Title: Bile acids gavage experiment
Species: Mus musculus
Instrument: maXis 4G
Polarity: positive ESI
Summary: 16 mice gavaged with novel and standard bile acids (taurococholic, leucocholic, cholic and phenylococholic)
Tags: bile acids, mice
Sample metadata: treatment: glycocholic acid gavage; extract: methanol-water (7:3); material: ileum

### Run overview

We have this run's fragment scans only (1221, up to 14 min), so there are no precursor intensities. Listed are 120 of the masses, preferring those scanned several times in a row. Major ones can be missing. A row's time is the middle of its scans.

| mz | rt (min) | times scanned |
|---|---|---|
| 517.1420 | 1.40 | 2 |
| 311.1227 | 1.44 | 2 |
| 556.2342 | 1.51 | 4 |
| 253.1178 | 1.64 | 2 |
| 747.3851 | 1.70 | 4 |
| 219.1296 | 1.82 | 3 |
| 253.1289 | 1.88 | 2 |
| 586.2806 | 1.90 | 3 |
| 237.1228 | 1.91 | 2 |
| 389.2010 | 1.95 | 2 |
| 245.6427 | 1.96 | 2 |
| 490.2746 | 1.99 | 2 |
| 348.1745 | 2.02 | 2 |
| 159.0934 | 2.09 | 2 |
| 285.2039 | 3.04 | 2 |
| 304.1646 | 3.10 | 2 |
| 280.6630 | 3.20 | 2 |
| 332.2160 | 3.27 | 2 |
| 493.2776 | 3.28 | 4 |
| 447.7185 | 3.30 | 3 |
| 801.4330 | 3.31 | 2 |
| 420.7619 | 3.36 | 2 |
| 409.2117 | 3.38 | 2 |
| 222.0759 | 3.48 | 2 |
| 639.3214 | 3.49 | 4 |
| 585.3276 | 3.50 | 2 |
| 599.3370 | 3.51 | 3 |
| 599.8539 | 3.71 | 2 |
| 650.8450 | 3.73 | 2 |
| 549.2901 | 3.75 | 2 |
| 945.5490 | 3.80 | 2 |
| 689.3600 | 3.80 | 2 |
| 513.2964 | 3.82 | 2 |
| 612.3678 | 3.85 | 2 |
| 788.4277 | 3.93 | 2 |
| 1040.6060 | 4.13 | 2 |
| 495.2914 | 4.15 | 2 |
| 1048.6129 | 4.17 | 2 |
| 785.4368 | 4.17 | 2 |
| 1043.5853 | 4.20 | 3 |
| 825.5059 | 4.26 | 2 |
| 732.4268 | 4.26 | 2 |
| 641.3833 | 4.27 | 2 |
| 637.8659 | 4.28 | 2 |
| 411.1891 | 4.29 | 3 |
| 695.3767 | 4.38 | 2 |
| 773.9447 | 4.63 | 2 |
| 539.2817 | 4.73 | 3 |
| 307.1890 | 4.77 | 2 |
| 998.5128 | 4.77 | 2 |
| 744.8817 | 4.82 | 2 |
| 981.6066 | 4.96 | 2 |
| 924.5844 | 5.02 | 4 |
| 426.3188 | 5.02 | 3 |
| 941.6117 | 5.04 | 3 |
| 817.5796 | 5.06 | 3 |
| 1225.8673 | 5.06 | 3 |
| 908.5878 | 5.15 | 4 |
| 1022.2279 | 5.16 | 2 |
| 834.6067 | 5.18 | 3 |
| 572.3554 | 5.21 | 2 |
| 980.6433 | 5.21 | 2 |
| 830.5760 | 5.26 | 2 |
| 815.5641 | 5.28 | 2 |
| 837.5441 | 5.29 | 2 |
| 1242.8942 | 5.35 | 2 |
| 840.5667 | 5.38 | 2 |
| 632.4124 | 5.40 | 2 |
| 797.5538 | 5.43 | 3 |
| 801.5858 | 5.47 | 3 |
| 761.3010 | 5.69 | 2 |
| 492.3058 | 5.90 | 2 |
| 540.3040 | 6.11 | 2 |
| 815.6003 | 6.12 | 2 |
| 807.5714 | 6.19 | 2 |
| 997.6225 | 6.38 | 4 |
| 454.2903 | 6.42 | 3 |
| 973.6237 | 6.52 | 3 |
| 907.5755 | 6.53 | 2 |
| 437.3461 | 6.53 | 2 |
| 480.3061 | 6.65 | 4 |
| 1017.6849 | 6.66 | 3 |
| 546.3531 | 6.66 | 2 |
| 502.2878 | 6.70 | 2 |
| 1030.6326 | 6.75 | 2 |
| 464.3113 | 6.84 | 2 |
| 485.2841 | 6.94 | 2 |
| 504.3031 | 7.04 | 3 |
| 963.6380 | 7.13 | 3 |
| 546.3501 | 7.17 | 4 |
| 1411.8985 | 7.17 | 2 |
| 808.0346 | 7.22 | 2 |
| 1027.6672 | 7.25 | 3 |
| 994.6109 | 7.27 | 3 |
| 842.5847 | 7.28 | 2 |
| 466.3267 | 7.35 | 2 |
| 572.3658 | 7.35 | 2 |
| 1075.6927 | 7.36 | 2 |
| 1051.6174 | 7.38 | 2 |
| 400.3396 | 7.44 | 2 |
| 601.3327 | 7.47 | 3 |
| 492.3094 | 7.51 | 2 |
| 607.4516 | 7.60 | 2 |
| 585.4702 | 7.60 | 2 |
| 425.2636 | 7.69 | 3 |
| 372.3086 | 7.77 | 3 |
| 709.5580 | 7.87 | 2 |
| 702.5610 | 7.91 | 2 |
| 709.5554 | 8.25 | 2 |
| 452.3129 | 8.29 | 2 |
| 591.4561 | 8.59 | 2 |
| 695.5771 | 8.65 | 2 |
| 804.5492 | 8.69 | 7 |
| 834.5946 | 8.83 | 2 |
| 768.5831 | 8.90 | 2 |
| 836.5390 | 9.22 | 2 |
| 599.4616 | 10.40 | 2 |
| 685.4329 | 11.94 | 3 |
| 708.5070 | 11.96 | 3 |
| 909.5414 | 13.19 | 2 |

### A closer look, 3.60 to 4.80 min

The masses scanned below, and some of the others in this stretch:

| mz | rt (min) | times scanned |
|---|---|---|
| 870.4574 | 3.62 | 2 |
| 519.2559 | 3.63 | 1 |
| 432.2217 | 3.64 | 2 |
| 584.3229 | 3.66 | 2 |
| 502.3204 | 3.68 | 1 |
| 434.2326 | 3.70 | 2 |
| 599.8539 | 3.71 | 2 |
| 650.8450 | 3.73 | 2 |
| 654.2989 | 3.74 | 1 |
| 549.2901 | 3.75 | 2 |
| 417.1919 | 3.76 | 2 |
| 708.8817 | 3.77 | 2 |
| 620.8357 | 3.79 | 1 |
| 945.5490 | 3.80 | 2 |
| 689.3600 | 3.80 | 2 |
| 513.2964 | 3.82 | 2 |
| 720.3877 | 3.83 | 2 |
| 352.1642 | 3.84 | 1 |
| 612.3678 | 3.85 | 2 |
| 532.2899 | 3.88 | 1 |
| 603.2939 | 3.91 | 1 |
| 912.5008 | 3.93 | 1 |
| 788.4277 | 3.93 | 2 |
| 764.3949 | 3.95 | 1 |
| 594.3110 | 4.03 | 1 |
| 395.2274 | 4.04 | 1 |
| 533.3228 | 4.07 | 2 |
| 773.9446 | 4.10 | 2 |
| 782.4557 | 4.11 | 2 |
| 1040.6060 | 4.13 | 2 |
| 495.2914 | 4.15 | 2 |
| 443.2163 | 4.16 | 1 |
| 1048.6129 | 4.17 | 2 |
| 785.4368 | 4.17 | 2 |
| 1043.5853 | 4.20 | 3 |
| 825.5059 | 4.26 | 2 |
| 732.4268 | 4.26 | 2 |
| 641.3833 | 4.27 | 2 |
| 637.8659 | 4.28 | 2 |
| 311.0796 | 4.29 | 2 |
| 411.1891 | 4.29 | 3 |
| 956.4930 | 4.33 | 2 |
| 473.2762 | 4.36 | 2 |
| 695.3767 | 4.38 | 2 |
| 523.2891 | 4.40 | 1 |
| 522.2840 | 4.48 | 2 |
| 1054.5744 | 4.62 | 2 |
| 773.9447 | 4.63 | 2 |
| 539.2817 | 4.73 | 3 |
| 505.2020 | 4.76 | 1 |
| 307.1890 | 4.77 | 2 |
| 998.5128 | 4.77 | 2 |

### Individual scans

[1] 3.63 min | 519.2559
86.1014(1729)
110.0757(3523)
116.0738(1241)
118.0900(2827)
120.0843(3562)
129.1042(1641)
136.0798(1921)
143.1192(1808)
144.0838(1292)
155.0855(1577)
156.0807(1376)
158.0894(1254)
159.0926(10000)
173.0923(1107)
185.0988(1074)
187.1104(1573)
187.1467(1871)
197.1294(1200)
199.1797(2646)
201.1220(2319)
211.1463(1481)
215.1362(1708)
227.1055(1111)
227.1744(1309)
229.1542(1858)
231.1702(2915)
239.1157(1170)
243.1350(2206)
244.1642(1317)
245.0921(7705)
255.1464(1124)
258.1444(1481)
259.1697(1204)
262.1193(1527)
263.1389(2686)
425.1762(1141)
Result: Best ion formula, uncertain: C24H35N6O7+. This spectrum alone may not be enough to confirm it. Estimated probability 0.55.
Fragment ions: m/z 155.0855 C12H11+; m/z 156.0807 C11H10N+; m/z 159.0926 C10H11N2+; m/z 173.0923 C7H13N2O3+; m/z 187.1104 C11H13N3+•; m/z 197.1294 C10H17N2O2+; m/z 227.1055 C13H13N3O+•; m/z 229.1542 C11H21N2O3+; m/z 231.1702 C11H23N2O3+; m/z 239.1157 C12H17NO4+•; m/z 245.0921 C13H13N2O3+; m/z 255.1464 C11H19N4O3+; m/z 258.1444 C11H20N3O4+; m/z 259.1697 C17H23O2+; m/z 262.1193 C13H16N3O3+; m/z 263.1389 C14H19N2O3+

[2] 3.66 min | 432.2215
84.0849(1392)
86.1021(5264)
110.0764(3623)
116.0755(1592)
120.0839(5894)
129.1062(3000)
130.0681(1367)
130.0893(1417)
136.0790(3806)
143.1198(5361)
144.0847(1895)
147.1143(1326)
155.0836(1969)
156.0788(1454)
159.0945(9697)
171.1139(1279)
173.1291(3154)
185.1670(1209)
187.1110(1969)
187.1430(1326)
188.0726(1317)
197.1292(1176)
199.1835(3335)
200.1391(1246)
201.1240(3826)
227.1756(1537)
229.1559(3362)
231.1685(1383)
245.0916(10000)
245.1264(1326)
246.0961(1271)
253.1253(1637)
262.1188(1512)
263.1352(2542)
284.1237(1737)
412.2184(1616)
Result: Best ion formula, uncertain: C21H30N5O5+. Some main peaks are unassigned, so the spectrum may be mixed.

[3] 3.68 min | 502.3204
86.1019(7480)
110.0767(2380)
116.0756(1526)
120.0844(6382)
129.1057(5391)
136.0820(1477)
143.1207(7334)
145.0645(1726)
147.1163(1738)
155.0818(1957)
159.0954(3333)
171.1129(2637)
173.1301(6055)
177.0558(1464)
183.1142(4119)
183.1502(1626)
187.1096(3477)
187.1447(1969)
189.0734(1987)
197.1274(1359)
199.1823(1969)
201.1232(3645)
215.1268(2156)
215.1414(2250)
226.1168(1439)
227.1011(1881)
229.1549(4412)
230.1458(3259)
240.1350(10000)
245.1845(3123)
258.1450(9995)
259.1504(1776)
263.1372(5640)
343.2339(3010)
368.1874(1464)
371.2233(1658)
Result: Best ion formula, uncertain: C23H44N5O7+. Estimated probability 0.65.
Fragment ions: m/z 145.0645 C10H9O+; m/z 147.1163 C11H15+; m/z 155.0818 C7H11N2O2+; m/z 171.1129 C8H15N2O2+; m/z 177.0558 C10H9O3+; m/z 183.1502 C10H19N2O+; m/z 187.1447 C9H19N2O2+; m/z 197.1274 C8H15N5O+•; m/z 201.1232 C9H17N2O3+; m/z 215.1414 C13H17N3+•; m/z 229.1549 C11H21N2O3+; m/z 240.1350 C11H18N3O3+; m/z 258.1450 C11H20N3O4+; m/z 343.2339 C16H31N4O4+

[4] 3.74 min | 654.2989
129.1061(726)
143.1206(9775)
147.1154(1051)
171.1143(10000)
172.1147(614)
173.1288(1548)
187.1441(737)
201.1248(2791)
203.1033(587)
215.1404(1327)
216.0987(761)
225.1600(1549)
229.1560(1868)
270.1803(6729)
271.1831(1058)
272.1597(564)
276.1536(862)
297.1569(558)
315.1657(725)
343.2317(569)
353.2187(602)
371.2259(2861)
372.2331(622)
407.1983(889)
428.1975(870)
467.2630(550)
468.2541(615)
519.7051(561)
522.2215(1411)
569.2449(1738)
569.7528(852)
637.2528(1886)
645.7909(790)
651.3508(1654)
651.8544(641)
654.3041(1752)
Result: Fragments with one fitting formula: 173.1288 C8H17N2O2+. No formula scored well. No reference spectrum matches.

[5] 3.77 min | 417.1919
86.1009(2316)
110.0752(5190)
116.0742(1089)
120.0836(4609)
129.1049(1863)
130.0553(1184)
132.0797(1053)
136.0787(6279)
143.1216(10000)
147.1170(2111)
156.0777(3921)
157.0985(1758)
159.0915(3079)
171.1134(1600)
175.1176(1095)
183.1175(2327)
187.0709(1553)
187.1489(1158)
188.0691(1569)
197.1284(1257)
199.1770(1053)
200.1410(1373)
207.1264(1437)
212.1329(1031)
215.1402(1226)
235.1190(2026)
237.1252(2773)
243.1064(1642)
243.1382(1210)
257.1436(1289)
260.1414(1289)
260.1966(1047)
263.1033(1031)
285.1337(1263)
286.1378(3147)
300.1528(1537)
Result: Fragments with one fitting formula: 171.1134 C8H15N2O2+, 159.0915 C10H11N2+, 147.1170 C11H15+. Often a marker: 159.0915 (tryptophan immonium); isomers are possible. No formula scored well. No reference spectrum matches.

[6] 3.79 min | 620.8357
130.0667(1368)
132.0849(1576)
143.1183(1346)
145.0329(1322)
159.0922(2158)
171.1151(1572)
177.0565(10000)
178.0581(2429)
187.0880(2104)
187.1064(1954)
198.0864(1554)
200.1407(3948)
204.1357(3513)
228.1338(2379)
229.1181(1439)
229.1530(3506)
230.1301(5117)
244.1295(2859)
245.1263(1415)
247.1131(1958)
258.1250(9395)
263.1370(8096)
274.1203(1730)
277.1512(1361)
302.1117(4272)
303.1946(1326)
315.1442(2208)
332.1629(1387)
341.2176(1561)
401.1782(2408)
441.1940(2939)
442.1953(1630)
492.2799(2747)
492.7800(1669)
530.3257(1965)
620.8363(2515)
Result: Fragments with one fitting formula: 159.0922 C10H11N2+, 143.1183 C7H15N2O+. Often a marker: 159.0922 (tryptophan immonium); isomers are possible. No formula scored well. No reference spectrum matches.

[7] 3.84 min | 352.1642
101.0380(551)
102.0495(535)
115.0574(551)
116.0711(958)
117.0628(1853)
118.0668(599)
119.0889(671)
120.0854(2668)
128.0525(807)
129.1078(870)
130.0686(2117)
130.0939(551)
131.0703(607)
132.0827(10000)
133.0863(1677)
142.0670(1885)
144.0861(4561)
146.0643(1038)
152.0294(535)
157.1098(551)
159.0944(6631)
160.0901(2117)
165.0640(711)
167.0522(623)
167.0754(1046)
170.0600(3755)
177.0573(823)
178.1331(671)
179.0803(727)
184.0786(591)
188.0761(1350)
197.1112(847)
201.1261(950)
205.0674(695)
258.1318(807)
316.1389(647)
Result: Ion formula C20H22N3O3+; adduct and structure open. Some main peaks are unassigned, so the spectrum may be mixed.

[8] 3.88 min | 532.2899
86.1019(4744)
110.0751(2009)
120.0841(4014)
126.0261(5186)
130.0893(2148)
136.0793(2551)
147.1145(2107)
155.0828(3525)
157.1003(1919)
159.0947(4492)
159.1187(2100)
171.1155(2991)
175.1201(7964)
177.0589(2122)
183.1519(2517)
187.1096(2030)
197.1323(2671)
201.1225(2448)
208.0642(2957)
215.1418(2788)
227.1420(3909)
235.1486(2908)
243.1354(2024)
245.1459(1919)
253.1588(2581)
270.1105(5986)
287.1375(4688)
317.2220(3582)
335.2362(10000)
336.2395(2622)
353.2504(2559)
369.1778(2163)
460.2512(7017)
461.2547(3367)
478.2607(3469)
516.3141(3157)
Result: Ion formula C26H46NO8S+; adduct and structure open.

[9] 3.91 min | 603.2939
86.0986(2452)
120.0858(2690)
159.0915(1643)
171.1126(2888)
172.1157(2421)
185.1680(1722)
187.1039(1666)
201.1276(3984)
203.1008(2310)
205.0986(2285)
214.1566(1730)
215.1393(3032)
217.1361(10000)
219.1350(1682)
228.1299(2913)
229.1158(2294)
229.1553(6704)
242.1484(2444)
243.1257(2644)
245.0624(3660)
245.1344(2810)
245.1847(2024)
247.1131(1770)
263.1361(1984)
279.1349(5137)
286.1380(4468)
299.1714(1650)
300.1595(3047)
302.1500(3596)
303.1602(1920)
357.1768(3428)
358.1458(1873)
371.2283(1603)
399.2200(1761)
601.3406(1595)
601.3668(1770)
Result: Best ion formula, uncertain: C25H43N6O11+. This spectrum alone may not be enough to confirm it. Estimated probability 0.52.
Fragment ions: m/z 159.0915 C10H11N2+; m/z 171.1126 C8H15N2O2+; m/z 201.1276 C14H17O+; m/z 215.1393 C10H19N2O3+; m/z 228.1299 C5H18N5O5+; m/z 229.1553 C11H21N2O3+; m/z 242.1484 C9H18N6O2+•; m/z 243.1257 C15H17NO2+•; m/z 247.1131 C18H15O+; m/z 263.1361 C9H19N4O5+; m/z 300.1595 C18H22NO3+; m/z 302.1500 C16H20N3O3+; m/z 358.1458 C11H24N3O10+; m/z 399.2200 C13H31N6O8+

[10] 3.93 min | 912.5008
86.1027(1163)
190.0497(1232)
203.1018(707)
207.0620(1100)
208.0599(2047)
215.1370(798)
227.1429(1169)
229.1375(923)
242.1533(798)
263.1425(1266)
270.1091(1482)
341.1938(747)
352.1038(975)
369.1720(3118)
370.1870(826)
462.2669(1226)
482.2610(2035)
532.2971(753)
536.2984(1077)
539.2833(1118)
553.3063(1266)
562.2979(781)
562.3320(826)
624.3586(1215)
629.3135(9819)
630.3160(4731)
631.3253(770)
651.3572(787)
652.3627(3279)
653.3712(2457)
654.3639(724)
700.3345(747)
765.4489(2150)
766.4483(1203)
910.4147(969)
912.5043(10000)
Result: Precursor loses C6H10O4 to 766.4483. No formula scored well. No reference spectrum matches.

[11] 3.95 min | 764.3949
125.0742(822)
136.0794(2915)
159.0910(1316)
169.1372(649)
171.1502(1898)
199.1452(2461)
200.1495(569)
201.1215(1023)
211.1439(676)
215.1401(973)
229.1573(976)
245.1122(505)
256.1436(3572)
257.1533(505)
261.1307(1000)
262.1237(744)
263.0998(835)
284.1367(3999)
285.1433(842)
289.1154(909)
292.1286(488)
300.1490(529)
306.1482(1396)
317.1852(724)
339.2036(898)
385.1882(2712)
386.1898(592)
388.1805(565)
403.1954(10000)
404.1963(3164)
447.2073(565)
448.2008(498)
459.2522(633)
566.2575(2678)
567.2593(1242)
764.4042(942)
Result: [M+H]+ of C39H53N7O9; probably CC(C)C(N)C(=O)NC(C(=O)NC(Cc1ccc(O)cc1)C(=O)N1CCCC1C(=O)NC(Cc1c[nH]c2ccccc12)C(=O)NC(C(=O)O)C(C)O)C(C)C or a near isomer. Estimated probability 0.71. Likely class: Polypeptides.
Fragment ions: m/z 159.0910 C10H11N2+; m/z 171.1502 C9H19N2O+; m/z 199.1452 C10H19N2O2+; m/z 211.1439 C11H19N2O2+; m/z 215.1401 C10H19N2O3+; m/z 256.1436 C13H16N6+•; m/z 257.1533 C17H21O2+; m/z 261.1307 C8H17N6O4+; m/z 262.1237 C18H16NO+; m/z 263.0998 C8H15N4O6+; m/z 284.1367 C11H18N5O4+; m/z 289.1154 C10H17N4O6+; m/z 292.1286 C14H18N3O4+; m/z 300.1490 C20H18N3+; m/z 339.2036 C16H27N4O4+; m/z 385.1882 C20H25N4O4+; m/z 566.2575 C24H36N7O9+; m/z 764.4042 precursor

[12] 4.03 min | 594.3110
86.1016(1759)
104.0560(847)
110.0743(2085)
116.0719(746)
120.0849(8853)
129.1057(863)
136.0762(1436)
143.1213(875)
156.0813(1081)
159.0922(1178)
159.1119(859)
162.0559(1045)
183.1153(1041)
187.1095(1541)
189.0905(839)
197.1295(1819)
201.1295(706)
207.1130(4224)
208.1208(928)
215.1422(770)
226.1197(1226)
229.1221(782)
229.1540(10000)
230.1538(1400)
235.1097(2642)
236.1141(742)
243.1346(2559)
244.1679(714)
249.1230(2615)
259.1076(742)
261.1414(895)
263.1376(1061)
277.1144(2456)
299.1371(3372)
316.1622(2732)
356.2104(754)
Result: Likely formula C28H43N5O9 ([M+H]+, ion C28H44N5O9+). This scan alone may not settle the call. Estimated probability 0.90.
Fragment ions: m/z 136.0762 C8H10NO+; m/z 156.0813 C11H10N+; m/z 159.0922 C10H11N2+; m/z 162.0559 C9H8NO2+; m/z 189.0905 C12H13O2+; m/z 197.1295 C10H17N2O2+; m/z 207.1130 C11H15N2O2+; m/z 226.1197 C10H16N3O3+; m/z 229.1221 C15H17O2+; m/z 230.1538 C15H20NO+; m/z 235.1097 C15H13N3+•; m/z 243.1346 C11H19N2O4+; m/z 249.1230 C13H17N2O3+; m/z 259.1076 C14H15N2O3+; m/z 277.1144 C9H17N4O6+

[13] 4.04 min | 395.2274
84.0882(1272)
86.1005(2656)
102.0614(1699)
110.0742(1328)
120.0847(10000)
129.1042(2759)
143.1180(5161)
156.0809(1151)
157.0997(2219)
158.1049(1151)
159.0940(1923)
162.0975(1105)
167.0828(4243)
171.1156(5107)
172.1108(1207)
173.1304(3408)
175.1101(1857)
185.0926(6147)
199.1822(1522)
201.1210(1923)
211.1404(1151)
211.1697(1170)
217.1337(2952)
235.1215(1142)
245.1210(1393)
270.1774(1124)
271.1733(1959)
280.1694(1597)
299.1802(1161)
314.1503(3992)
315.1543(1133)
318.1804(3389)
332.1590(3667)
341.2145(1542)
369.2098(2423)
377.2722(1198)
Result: Fragments with one fitting formula: 156.0809 C11H10N+, 143.1180 C7H15N2O+. No formula scored well. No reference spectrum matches.

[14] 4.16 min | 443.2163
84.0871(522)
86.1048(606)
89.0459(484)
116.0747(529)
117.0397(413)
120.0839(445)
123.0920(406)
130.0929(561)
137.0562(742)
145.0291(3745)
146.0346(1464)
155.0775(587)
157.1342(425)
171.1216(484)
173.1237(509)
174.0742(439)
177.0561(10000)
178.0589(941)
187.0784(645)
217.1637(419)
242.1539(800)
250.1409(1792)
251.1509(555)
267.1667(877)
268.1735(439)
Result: Ion formula C24H31N2O6+; adduct and structure open.

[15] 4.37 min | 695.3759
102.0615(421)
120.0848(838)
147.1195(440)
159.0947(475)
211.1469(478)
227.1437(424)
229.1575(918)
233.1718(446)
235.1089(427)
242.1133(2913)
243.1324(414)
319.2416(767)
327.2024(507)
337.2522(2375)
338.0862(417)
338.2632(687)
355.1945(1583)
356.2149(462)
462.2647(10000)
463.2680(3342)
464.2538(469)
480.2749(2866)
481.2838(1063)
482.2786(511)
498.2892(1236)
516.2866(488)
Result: Best ion formula, uncertain: C32H59N2O12S+. This ion alone may not settle the call. Estimated probability 0.60.
Fragment ions: m/z 120.0848 C5H14NS+; m/z 147.1195 C8H19S+; m/z 159.0947 C7H15N2S+; m/z 227.1437 C16H19O+; m/z 235.1089 C12H15N2O3+; m/z 242.1133 C16H18S+•; m/z 327.2024 C14H31O8+; m/z 355.1945 C19H31O4S+; m/z 481.2838 C23H45O8S+; m/z 498.2892 C26H44NO6S+

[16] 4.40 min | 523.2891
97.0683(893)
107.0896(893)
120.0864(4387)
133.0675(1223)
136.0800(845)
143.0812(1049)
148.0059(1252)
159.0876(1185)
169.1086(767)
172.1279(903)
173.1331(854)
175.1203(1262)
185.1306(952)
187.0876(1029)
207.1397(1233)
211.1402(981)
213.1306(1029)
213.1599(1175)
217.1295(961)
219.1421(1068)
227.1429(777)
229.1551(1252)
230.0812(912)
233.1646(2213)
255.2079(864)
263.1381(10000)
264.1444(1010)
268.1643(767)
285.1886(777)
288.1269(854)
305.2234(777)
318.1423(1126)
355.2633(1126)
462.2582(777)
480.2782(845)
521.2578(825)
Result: Ion formula C29H39N4O5+; adduct and structure open. This scan alone may not settle the call.

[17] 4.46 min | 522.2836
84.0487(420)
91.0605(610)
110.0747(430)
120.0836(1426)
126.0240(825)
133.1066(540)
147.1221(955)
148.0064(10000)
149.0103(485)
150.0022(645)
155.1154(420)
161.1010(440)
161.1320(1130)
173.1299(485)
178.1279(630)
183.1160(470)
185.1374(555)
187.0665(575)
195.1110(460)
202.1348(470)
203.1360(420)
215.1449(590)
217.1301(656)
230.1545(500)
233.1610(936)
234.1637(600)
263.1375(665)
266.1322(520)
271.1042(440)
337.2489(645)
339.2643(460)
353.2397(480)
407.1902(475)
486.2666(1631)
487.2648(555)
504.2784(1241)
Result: Tentatively Taurodeoxycholic acid, CC(CCC(=O)NCCS(=O)(=O)O)C1CCC2C3CCC4CC(O)CCC4(C)C3CC(O)C12C or a related isomer (C26H45NO6S, [M+Na]+). Estimated probability 0.56.
Fragment ions: m/z 120.0836 C5H14NS+; m/z 148.0064 C4H6NO3S+; m/z 161.1320 C12H17+; m/z 230.1545 C15H20NO+; m/z 504.2784 C26H43NNaO5S+ (loss of H2O)

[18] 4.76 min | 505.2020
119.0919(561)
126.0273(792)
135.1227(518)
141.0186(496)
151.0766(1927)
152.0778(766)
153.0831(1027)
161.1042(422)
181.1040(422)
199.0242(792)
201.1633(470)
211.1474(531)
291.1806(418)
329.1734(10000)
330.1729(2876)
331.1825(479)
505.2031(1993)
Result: Best ion formula, uncertain: C24H34NaO10+. This scan alone may not settle the call. Estimated probability 0.87.
Fragment ions: m/z 141.0186 C6H5O4+; m/z 151.0766 C9H11O2+; m/z 199.0242 C8H7O6+; m/z 201.1633 C15H21+; m/z 291.1806 C14H27O6+; m/z 329.1734 C18H26NaO4+; m/z 505.2031 precursor

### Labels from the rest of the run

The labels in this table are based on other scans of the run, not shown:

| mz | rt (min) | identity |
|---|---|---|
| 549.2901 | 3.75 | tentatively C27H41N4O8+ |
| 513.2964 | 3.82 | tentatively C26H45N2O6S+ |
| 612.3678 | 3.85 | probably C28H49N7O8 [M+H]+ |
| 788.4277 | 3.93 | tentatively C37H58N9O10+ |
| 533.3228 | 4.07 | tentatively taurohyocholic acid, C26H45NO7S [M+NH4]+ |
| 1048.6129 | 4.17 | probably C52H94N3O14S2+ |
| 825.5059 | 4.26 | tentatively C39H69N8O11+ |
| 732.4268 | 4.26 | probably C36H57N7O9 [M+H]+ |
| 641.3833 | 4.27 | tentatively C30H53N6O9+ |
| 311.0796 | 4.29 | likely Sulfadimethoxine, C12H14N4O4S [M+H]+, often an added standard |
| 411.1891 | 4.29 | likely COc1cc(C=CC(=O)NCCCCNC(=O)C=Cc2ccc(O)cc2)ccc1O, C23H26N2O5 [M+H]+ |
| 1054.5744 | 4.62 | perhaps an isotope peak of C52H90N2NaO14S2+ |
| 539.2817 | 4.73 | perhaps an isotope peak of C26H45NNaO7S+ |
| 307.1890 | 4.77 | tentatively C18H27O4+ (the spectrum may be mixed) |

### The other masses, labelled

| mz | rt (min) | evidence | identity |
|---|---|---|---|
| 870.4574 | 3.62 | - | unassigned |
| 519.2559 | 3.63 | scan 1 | tentatively C24H35N6O7+ |
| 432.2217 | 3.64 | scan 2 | tentatively C21H30N5O5+ (the spectrum may be mixed) |
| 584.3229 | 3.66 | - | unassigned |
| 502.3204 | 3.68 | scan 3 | tentatively C23H44N5O7+ |
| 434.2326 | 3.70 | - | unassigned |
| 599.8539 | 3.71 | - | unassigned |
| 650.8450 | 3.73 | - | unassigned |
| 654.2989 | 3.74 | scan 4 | unassigned |
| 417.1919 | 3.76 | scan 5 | unassigned |
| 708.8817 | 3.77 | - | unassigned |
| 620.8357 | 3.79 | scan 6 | unassigned |
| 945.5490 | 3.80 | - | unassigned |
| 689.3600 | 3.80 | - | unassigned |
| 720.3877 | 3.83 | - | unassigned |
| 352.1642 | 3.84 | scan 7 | probably C20H22N3O3+ (the spectrum may be mixed) |
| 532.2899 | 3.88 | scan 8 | probably C26H46NO8S+ |
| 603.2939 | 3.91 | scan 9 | tentatively C25H43N6O11+ |
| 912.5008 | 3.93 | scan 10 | unassigned |
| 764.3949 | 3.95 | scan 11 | likely CC(C)C(N)C(=O)NC(C(=O)NC(Cc1ccc(O)cc1)C(=O)N1CCCC1C(=O)NC(Cc1c[nH]c2ccccc12)C(=O)NC(C(=O)O)C(C)O)C(C)C or an isomer, C39H53N7O9 [M+H]+ |
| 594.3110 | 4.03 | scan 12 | probably C28H43N5O9 [M+H]+ |
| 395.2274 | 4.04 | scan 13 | unassigned |
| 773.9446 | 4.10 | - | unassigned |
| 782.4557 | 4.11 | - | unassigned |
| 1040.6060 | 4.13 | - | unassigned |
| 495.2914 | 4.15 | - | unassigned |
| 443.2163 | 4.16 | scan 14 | probably C24H31N2O6+ |
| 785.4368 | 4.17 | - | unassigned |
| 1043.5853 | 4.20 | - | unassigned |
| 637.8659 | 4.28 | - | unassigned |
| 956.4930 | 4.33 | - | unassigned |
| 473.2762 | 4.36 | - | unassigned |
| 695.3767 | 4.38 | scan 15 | tentatively C32H59N2O12S+ |
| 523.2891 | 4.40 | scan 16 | probably C29H39N4O5+ |
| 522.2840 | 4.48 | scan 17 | tentatively Taurodeoxycholic acid or an isomer, C26H45NO6S [M+Na]+ |
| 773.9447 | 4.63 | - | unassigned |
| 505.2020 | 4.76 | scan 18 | tentatively C24H34NaO10+ |
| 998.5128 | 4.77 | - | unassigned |